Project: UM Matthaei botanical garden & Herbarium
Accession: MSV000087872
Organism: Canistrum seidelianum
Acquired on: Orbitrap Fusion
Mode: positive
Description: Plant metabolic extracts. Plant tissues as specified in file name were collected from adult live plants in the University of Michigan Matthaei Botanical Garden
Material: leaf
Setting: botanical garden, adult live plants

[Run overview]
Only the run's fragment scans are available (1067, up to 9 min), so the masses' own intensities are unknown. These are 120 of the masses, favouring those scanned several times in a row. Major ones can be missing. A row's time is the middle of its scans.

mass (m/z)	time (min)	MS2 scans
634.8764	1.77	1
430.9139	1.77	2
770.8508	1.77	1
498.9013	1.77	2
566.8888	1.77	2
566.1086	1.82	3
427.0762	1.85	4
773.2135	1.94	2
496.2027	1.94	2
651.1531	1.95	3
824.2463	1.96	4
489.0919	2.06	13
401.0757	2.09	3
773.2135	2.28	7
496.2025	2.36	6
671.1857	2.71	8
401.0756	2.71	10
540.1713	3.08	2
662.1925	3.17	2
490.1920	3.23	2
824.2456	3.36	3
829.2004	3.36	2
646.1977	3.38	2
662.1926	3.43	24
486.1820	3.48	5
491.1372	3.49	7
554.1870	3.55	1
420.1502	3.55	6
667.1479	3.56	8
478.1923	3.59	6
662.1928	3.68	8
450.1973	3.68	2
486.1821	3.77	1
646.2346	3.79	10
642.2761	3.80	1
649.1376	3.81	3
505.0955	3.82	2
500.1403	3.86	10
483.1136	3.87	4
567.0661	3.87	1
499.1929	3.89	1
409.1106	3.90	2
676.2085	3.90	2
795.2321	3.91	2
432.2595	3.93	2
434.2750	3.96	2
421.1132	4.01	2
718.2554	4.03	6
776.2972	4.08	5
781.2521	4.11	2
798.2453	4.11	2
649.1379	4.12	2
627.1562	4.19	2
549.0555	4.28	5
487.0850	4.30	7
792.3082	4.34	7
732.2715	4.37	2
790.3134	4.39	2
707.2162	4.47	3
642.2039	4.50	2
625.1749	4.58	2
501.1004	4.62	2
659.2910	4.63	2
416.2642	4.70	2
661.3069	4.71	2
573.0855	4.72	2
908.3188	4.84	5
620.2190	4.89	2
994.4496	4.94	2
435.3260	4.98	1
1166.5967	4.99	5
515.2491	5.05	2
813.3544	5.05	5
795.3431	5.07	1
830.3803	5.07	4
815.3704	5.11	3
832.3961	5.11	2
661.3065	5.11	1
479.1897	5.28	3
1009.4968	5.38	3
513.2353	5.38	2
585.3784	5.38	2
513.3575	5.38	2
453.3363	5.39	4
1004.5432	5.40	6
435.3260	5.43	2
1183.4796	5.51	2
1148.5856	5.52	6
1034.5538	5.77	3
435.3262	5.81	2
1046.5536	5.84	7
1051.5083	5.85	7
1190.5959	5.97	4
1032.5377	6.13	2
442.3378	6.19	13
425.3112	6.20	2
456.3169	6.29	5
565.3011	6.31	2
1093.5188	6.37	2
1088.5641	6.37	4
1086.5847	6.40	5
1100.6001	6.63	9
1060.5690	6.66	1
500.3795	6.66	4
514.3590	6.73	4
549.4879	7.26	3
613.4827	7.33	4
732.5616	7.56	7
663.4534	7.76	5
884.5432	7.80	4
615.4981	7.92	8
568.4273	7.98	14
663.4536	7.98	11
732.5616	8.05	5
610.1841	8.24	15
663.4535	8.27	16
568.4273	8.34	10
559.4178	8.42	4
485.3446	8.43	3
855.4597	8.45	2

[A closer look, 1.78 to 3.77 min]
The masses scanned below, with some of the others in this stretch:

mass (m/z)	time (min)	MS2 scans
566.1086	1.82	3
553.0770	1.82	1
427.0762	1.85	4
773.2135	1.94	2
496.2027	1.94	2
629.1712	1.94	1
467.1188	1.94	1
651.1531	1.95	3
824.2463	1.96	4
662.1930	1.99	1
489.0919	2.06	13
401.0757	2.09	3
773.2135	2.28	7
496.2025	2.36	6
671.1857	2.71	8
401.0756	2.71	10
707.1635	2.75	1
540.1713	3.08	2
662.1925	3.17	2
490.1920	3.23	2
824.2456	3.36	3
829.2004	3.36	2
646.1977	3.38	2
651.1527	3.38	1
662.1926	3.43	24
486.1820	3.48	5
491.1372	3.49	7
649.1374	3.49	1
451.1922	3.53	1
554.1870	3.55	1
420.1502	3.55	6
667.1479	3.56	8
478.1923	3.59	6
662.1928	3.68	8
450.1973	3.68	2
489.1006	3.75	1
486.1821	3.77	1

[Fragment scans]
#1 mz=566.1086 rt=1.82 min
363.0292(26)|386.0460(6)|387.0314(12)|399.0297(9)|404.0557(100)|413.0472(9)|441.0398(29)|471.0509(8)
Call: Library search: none. Candidate ion formulas, none certain: C31H20NO10+ 0.53. Neutral losses: C6H10O5 to 404.0557, C8H13NO5 to 363.0292.

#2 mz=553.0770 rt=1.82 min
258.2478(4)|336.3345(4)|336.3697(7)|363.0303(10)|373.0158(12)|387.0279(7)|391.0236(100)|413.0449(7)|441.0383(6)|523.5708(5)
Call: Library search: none. Candidate ion formulas, none certain: C28H18NaO11+ 0.09. Neutral losses: C6H10O5 to 391.0236, C6H12O6 to 373.0158.

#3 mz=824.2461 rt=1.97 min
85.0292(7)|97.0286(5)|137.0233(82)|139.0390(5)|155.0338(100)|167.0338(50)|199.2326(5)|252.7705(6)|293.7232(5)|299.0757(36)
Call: Likely formula C33H42O23 ([M+NH4]+, ion C33H46NO23+). Confidence 0.84.
Peaks:
- 299.0757: C13H15O8+
- 167.0338: C8H7O4+
- 155.0338: C7H7O4+
- 139.0390: C7H7O3+
- 137.0233: C7H5O3+
- 97.0286: C5H5O2+
- 85.0292: C4H5O2+

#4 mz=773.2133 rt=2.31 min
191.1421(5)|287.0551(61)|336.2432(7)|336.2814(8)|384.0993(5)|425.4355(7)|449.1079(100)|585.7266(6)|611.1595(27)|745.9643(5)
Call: Ion formula C33H41O21+; adduct and structure open. Confidence 1.00. Class: Flavonoids.
Peaks:
- 611.1595: C27H31O16+
- 449.1079: C21H21O11+
- 287.0551: C15H11O6+

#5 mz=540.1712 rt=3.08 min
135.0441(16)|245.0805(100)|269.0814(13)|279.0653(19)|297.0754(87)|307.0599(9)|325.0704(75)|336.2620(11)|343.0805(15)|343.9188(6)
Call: Likely formula C24H26O13 ([M+NH4]+, ion C24H30NO13+). Confidence 0.89.
Peaks:
- 343.0805: C18H15O7+
- 297.0754: C17H13O5+
- 279.0653: C17H11O4+
- 269.0814: C16H13O4+
- 245.0805: C14H13O4+
- 135.0441: C8H7O2+

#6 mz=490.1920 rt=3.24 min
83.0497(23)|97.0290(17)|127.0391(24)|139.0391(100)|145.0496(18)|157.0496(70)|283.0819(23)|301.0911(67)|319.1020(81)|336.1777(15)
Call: Likely formula C21H28O12 ([M+NH4]+, ion C21H32NO12+). Confidence 0.98. Class: Organooxygen compounds.
Peaks:
- 319.1020: C13H19O9+
- 301.0911: C13H17O8+
- 283.0819: C13H15O7+
- 157.0496: C7H9O4+
- 145.0496: C6H9O4+
- 139.0391: C7H7O3+
- 127.0391: C6H7O3+
- 97.0290: C5H5O2+
- 83.0497: C5H7O+

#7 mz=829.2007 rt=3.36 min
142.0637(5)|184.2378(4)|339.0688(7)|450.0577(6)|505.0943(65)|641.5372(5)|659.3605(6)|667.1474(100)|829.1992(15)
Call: Ion formula probably C33H42NaO23+. Confidence 0.83.
Peaks:
- 829.1992: C33H42NaO23+ precursor
- 667.1474: C27H32NaO18+
- 505.0943: C21H22NaO13+
- 339.0688: C13H16NaO9+

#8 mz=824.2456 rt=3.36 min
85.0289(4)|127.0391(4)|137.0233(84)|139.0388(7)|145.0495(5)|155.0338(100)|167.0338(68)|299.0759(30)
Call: Likely formula C33H42O23 ([M+NH4]+, ion C33H46NO23+). Confidence 0.84.
Peaks:
- 299.0759: C13H15O8+
- 167.0338: C8H7O4+
- 155.0338: C7H7O4+
- 145.0495: C6H9O4+
- 139.0388: C7H7O3+
- 137.0233: C7H5O3+
- 85.0289: C4H5O2+

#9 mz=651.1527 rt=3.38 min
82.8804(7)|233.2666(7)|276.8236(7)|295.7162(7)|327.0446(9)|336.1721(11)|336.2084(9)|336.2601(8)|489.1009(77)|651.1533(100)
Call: Ion formula C27H32NaO17+; adduct and structure open. Confidence 0.91.
Peaks:
- 651.1533: C27H32NaO17+ precursor
- 489.1009: C21H22NaO12+
- 336.1721: C22H24O3+•

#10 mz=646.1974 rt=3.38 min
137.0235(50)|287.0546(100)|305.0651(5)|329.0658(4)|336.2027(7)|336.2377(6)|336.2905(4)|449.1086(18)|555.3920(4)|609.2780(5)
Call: Likely formula C27H32O17 ([M+NH4]+, ion C27H36NO17+). Confidence 0.97.
Peaks:
- 449.1086: C21H21O11+
- 336.2027: C15H30NO7+
- 329.0658: C17H13O7+
- 305.0651: C15H13O7+
- 287.0546: C15H11O6+
- 137.0235: C7H5O3+

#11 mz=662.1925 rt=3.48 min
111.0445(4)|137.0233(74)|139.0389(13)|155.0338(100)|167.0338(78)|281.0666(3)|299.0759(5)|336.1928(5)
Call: Likely formula C27H32O18 ([M+NH4]+, ion C27H36NO18+). Confidence 0.94.
Peaks:
- 299.0759: C13H15O8+
- 167.0338: C8H7O4+
- 155.0338: C7H7O4+
- 139.0389: C7H7O3+
- 137.0233: C7H5O3+

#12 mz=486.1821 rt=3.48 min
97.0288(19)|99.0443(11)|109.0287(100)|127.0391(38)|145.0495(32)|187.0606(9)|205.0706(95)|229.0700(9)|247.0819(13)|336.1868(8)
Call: Likely formula C18H28O14 ([M+NH4]+, ion C18H32NO14+). Confidence 0.98.
Peaks:
- 247.0819: C10H15O7+
- 229.0700: C10H13O6+
- 205.0706: C8H13O6+
- 187.0606: C8H11O5+
- 145.0495: C6H9O4+
- 127.0391: C6H7O3+
- 109.0287: C6H5O2+
- 99.0443: C5H7O2+
- 97.0288: C5H5O2+
Possible structures for C18H28O14 [M+NH4]+ (probability):
- CC(=O)OCC1OC(OC2(COC(C)=O)OC(CO)C(O)C2O)C(O)C(OC(C)=O)C1O 0.06
- CC(=O)OCC1OC(CO)(OC2OC(CO)C(O)C(OC(C)=O)C2O)C(O)C1OC(C)=O 0.05
- CC(=O)OCC1OC(OC2(CO)OC(COC(C)=O)C(OC(C)=O)C2O)C(O)C(O)C1O 0.04
- something else 0.85

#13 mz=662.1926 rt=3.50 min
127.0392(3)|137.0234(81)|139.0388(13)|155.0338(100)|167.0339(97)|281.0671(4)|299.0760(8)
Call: Likely formula C27H32O18 ([M+NH4]+, ion C27H36NO18+). Confidence 0.94.
Peaks:
- 299.0760: C13H15O8+
- 167.0339: C8H7O4+
- 155.0338: C7H7O4+
- 139.0388: C7H7O3+
- 137.0234: C7H5O3+

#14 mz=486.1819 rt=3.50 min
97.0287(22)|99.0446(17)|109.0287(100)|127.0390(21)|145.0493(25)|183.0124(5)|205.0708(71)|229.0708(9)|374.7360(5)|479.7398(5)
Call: Likely formula C18H28O14 ([M+NH4]+, ion C18H32NO14+). Confidence 0.98.
Peaks:
- 229.0708: C10H13O6+
- 205.0708: C8H13O6+
- 145.0493: C6H9O4+
- 127.0390: C6H7O3+
- 109.0287: C6H5O2+
- 99.0446: C5H7O2+
- 97.0287: C5H5O2+
Possible structures for C18H28O14 [M+NH4]+ (probability):
- CC(=O)OCC1OC(OC2(COC(C)=O)OC(CO)C(O)C2O)C(O)C(OC(C)=O)C1O 0.06
- CC(=O)OCC1OC(CO)(OC2OC(CO)C(O)C(OC(C)=O)C2O)C(O)C1OC(C)=O 0.05
- CC(=O)OCC1OC(OC2(CO)OC(COC(C)=O)C(OC(C)=O)C2O)C(O)C(O)C1O 0.04
- something else 0.85

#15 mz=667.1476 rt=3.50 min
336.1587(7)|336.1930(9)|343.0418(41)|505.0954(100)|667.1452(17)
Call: Ion formula C27H32NaO18+; adduct and structure open. Confidence 0.96.
Peaks:
- 667.1452: C27H32NaO18+ precursor
- 505.0954: C21H22NaO13+
- 343.0418: C15H12NaO8+
Possible structures for C27H32O18 [M+Na]+ (probability):
- O=C1c2c(O)cc(O)cc2OC(c2cc(O)c(O)c(O)c2)C1OC1OC(CO)C(OC2OC(CO)C(O)C(O)C2O)C(O)C1O 0.10
- something else 0.90

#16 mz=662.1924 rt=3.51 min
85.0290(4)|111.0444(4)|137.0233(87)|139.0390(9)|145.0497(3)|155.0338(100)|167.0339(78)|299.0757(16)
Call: Likely formula C27H32O18 ([M+NH4]+, ion C27H36NO18+). Confidence 0.94.
Peaks:
- 299.0757: C13H15O8+
- 167.0339: C8H7O4+
- 155.0338: C7H7O4+
- 139.0390: C7H7O3+
- 137.0233: C7H5O3+
- 111.0444: C6H7O2+

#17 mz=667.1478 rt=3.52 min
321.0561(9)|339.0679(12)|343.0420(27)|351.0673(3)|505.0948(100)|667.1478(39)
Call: Likely formula C27H32O18 ([M+Na]+, ion C27H32NaO18+). Confidence 0.99.
Peaks:
- 667.1478: C27H32NaO18+ precursor
- 505.0948: C21H22NaO13+
- 343.0420: C15H12NaO8+
- 339.0679: C13H16NaO9+

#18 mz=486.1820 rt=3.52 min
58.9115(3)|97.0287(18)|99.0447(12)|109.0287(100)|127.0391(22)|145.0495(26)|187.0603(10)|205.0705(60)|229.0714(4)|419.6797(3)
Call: Likely formula C18H28O14 ([M+NH4]+, ion C18H32NO14+). Confidence 0.99.
Peaks:
- 205.0705: C8H13O6+
- 187.0603: C8H11O5+
- 145.0495: C6H9O4+
- 127.0391: C6H7O3+
- 109.0287: C6H5O2+
- 99.0447: C5H7O2+
- 97.0287: C5H5O2+
Possible structures for C18H28O14 [M+NH4]+ (probability):
- CC(=O)OCC1OC(OC2(COC(C)=O)OC(CO)C(O)C2O)C(O)C(OC(C)=O)C1O 0.06
- CC(=O)OCC1OC(CO)(OC2OC(CO)C(O)C(OC(C)=O)C2O)C(O)C1OC(C)=O 0.05
- CC(=O)OCC1OC(OC2(CO)OC(COC(C)=O)C(OC(C)=O)C2O)C(O)C(O)C1O 0.04
- something else 0.85

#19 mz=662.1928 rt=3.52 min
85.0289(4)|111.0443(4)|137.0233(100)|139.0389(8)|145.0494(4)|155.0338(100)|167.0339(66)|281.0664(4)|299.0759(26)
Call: Likely formula C27H32O18 ([M+NH4]+, ion C27H36NO18+). Confidence 0.94.
Peaks:
- 299.0759: C13H15O8+
- 167.0339: C8H7O4+
- 155.0338: C7H7O4+
- 139.0389: C7H7O3+
- 137.0233: C7H5O3+
- 111.0443: C6H7O2+

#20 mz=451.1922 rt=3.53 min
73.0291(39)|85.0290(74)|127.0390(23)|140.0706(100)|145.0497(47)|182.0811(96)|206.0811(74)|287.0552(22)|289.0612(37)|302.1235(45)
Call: Likely formula C18H27NO11 ([M+NH4]+, ion C18H31N2O11+). Confidence 0.94.
Peaks:
- 302.1235: C13H20NO7+
- 206.0811: C11H12NO3+
- 182.0811: C9H12NO3+
- 145.0497: C6H9O4+
- 140.0706: C7H10NO2+
- 127.0390: C6H7O3+
- 85.0290: C4H5O2+
- 73.0291: C3H5O2+

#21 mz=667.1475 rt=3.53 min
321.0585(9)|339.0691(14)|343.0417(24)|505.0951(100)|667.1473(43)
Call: Likely formula C27H32O18 ([M+Na]+, ion C27H32NaO18+). Confidence 0.97.
Peaks:
- 667.1473: C27H32NaO18+ precursor
- 505.0951: C21H22NaO13+
- 343.0417: C15H12NaO8+
- 339.0691: C13H16NaO9+
- 321.0585: C13H14NaO8+

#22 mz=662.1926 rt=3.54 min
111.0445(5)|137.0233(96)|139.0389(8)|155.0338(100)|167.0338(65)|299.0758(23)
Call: Likely formula C27H32O18 ([M+NH4]+, ion C27H36NO18+). Confidence 0.94.
Peaks:
- 299.0758: C13H15O8+
- 167.0338: C8H7O4+
- 155.0338: C7H7O4+
- 139.0389: C7H7O3+
- 137.0233: C7H5O3+
- 111.0445: C6H7O2+

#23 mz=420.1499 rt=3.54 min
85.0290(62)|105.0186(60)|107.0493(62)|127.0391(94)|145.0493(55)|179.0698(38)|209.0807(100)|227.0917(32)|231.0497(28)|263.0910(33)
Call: Likely formula C17H22O11 ([M+NH4]+, ion C17H26NO11+). Confidence 0.95.
Peaks:
- 263.0910: C14H15O5+
- 231.0497: C9H11O7+
- 227.0917: C11H15O5+
- 209.0807: C11H13O4+
- 179.0698: C10H11O3+
- 145.0493: C6H9O4+
- 127.0391: C6H7O3+
- 107.0493: C7H7O+
- 105.0186: C3H5O4+
- 85.0290: C4H5O2+
Possible structures for C17H22O11 [M+NH4]+ (probability):
- O=C(O)CC(=O)OCC1OC(OCCc2ccc(O)c(O)c2)C(O)C(O)C1O (in silico) 0.13
- something else 0.87

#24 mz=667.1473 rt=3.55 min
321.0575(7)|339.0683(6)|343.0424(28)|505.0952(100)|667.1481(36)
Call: Likely formula C27H32O18 ([M+Na]+, ion C27H32NaO18+). Confidence 0.98.
Peaks:
- 667.1481: C27H32NaO18+ precursor
- 505.0952: C21H22NaO13+
- 343.0424: C15H12NaO8+
- 339.0683: C13H16NaO9+
- 321.0575: C13H14NaO8+

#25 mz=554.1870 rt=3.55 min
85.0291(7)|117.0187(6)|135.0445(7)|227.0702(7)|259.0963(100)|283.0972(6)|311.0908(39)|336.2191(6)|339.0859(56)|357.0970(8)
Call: Ion formula probably C25H32NO13+. Confidence 0.68.
Peaks:
- 357.0970: C19H17O7+
- 311.0908: C18H15O5+
- 283.0972: C17H15O4+
- 259.0963: C15H15O4+
- 227.0702: C14H11O3+
- 135.0445: C8H7O2+
- 117.0187: C4H5O4+
- 85.0291: C4H5O2+

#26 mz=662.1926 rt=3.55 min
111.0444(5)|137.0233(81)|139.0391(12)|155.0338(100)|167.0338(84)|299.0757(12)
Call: Likely formula C27H32O18 ([M+NH4]+, ion C27H36NO18+). Confidence 0.94.
Peaks:
- 299.0757: C13H15O8+
- 167.0338: C8H7O4+
- 155.0338: C7H7O4+
- 139.0391: C7H7O3+
- 137.0233: C7H5O3+
- 111.0444: C6H7O2+

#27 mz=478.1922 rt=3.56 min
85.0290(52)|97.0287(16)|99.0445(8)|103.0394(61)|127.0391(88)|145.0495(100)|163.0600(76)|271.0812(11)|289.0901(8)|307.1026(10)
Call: Likely formula C20H28O12 ([M+NH4]+, ion C20H32NO12+). Confidence 0.99.
Peaks:
- 307.1026: C12H19O9+
- 271.0812: C12H15O7+
- 163.0600: C6H11O5+
- 145.0495: C6H9O4+
- 127.0391: C6H7O3+
- 103.0394: C4H7O3+
- 99.0445: C5H7O2+
- 97.0287: C5H5O2+
- 85.0290: C4H5O2+

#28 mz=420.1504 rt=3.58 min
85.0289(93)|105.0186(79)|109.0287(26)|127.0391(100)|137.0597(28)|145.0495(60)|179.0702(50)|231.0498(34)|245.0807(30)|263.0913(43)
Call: Likely formula C17H22O11 ([M+NH4]+, ion C17H26NO11+). Confidence 1.00.
Peaks:
- 263.0913: C14H15O5+
- 245.0807: C14H13O4+
- 231.0498: C9H11O7+
- 179.0702: C10H11O3+
- 145.0495: C6H9O4+
- 137.0597: C8H9O2+
- 127.0391: C6H7O3+
- 109.0287: C6H5O2+
- 105.0186: C3H5O4+
- 85.0289: C4H5O2+
Possible structures for C17H22O11 [M+NH4]+ (probability):
- O=C(O)CC(=O)OCC1OC(OCCc2ccc(O)c(O)c2)C(O)C(O)C1O (in silico) 0.13
- something else 0.87

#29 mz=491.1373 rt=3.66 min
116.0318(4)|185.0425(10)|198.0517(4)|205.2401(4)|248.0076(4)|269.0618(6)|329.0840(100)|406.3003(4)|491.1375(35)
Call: Appears at about the same time as scan 12, and together they fit one molecule, C18H28O14, as [M+NH4]+ there and [M+Na]+ here. That would make the ion C18H28NaO14+.
Peaks:
- 491.1375: C18H28NaO14+ precursor
- 329.0840: C12H18NaO9+
- 185.0425: C6H10NaO5+

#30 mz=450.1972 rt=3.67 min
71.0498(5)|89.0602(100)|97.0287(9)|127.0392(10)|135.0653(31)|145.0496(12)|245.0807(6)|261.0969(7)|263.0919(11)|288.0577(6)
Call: Likely formula C19H28O11 ([M+NH4]+, ion C19H32NO11+). Confidence 1.00.
Peaks:
- 288.0577: C7H14NO11+
- 261.0969: C11H17O7+
- 245.0807: C14H13O4+
- 145.0496: C6H9O4+
- 135.0653: C5H11O4+
- 127.0392: C6H7O3+
- 97.0287: C5H5O2+
- 89.0602: C4H9O2+
- 71.0498: C4H7O+
Possible structures for C19H28O11 [M+NH4]+ (probability):
- CC(O)C(C)(O)C(=O)OCC1OC(OCCc2ccc(O)c(O)c2)C(O)C(O)C1O (in silico) 0.16
- something else 0.84

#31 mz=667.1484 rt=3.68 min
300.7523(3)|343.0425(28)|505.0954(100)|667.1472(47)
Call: Ion formula probably C27H32NaO18+. Confidence 0.85.
Peaks:
- 667.1472: C27H32NaO18+ precursor
- 505.0954: C21H22NaO13+
- 343.0425: C15H12NaO8+
Possible structures for C27H32O18 [M+Na]+ (probability):
- O=C1c2c(O)cc(O)cc2OC(c2cc(O)c(O)c(O)c2)C1OC1OC(CO)C(OC2OC(CO)C(O)C(O)C2O)C(O)C1O 0.11
- something else 0.89

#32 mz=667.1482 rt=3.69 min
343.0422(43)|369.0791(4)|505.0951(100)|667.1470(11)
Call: Likely formula C27H32O18 ([M+Na]+, ion C27H32NaO18+). Confidence 0.99.
Peaks:
- 667.1470: C27H32NaO18+ precursor
- 505.0951: C21H22NaO13+
- 369.0791: C14H18NaO10+
- 343.0422: C15H12NaO8+

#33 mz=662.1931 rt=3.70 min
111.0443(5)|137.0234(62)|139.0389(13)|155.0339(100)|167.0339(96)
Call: Likely formula C27H32O18 ([M+NH4]+, ion C27H36NO18+). Confidence 0.94.
Peaks:
- 167.0339: C8H7O4+
- 155.0339: C7H7O4+
- 139.0389: C7H7O3+
- 137.0234: C7H5O3+
- 111.0443: C6H7O2+

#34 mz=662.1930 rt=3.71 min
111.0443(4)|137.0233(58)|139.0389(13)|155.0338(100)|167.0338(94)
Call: Likely formula C27H32O18 ([M+NH4]+, ion C27H36NO18+). Confidence 0.94.
Peaks:
- 167.0338: C8H7O4+
- 155.0338: C7H7O4+
- 139.0389: C7H7O3+
- 137.0233: C7H5O3+
- 111.0443: C6H7O2+

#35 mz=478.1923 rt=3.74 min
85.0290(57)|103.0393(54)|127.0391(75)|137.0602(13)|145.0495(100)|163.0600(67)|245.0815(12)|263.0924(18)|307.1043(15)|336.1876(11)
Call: Likely formula C20H28O12 ([M+NH4]+, ion C20H32NO12+). Confidence 0.98.
Peaks:
- 245.0815: C14H13O4+
- 163.0600: C6H11O5+
- 145.0495: C6H9O4+
- 137.0602: C8H9O2+
- 127.0391: C6H7O3+
- 103.0393: C4H7O3+
- 85.0290: C4H5O2+

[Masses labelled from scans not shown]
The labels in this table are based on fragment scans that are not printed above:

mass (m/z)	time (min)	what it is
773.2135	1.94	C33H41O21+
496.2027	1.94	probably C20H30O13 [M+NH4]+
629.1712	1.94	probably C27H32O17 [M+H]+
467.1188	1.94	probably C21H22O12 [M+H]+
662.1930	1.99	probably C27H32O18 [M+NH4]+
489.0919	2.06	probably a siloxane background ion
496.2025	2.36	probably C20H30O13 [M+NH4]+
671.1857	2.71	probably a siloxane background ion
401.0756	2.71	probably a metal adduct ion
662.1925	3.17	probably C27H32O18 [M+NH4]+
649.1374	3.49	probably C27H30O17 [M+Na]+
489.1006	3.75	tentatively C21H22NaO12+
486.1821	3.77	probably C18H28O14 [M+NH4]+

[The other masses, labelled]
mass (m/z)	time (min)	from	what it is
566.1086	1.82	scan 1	unknown
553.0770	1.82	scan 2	unknown
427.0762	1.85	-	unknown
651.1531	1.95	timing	probably [M+Na]+ of the molecule that gives 629.1712 (C27H32O17)
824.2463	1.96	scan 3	probably C33H42O23 [M+NH4]+
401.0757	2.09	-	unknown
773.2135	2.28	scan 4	C33H41O21+
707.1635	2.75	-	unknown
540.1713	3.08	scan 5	probably C24H26O13 [M+NH4]+
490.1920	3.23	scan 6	probably C21H28O12 [M+NH4]+
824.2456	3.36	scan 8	probably C33H42O23 [M+NH4]+
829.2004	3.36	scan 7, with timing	probably [M+Na]+ of the molecule that gives 824.2456 (C33H42O23)
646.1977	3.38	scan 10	probably C27H32O17 [M+NH4]+
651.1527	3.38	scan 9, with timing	probably [M+Na]+ of the molecule that gives 646.1977 (C27H32O17)
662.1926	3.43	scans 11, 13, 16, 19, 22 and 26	probably C27H32O18 [M+NH4]+
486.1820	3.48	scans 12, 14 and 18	probably C18H28O14 [M+NH4]+
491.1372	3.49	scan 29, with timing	probably [M+Na]+ of the molecule that gives 486.1820 (C18H28O14)
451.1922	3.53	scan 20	probably C18H27NO11 [M+NH4]+
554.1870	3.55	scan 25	tentatively C25H32NO13+
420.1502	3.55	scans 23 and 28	probably C17H22O11 [M+NH4]+
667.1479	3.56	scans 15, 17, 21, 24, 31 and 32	probably C27H32O18 [M+Na]+
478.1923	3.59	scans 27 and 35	probably C20H28O12 [M+NH4]+
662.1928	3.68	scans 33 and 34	probably C27H32O18 [M+NH4]+
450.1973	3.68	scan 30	probably C19H28O11 [M+NH4]+

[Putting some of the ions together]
- At 1.94 min, 2 masses probably come from one molecule, C27H32O17: 629.1712 [M+H]+ and 651.1531 [M+Na]+.
- At 3.36 min, 2 masses probably come from one molecule, C33H42O23: 824.2456 [M+NH4]+ and 829.2004 [M+Na]+.
- At 3.38 min, 2 masses probably come from one molecule, C27H32O17: 646.1977 [M+NH4]+ and 651.1527 [M+Na]+.
- At 3.48 min, 2 masses probably come from one molecule, C18H28O14: 486.1820 [M+NH4]+ and 491.1372 [M+Na]+.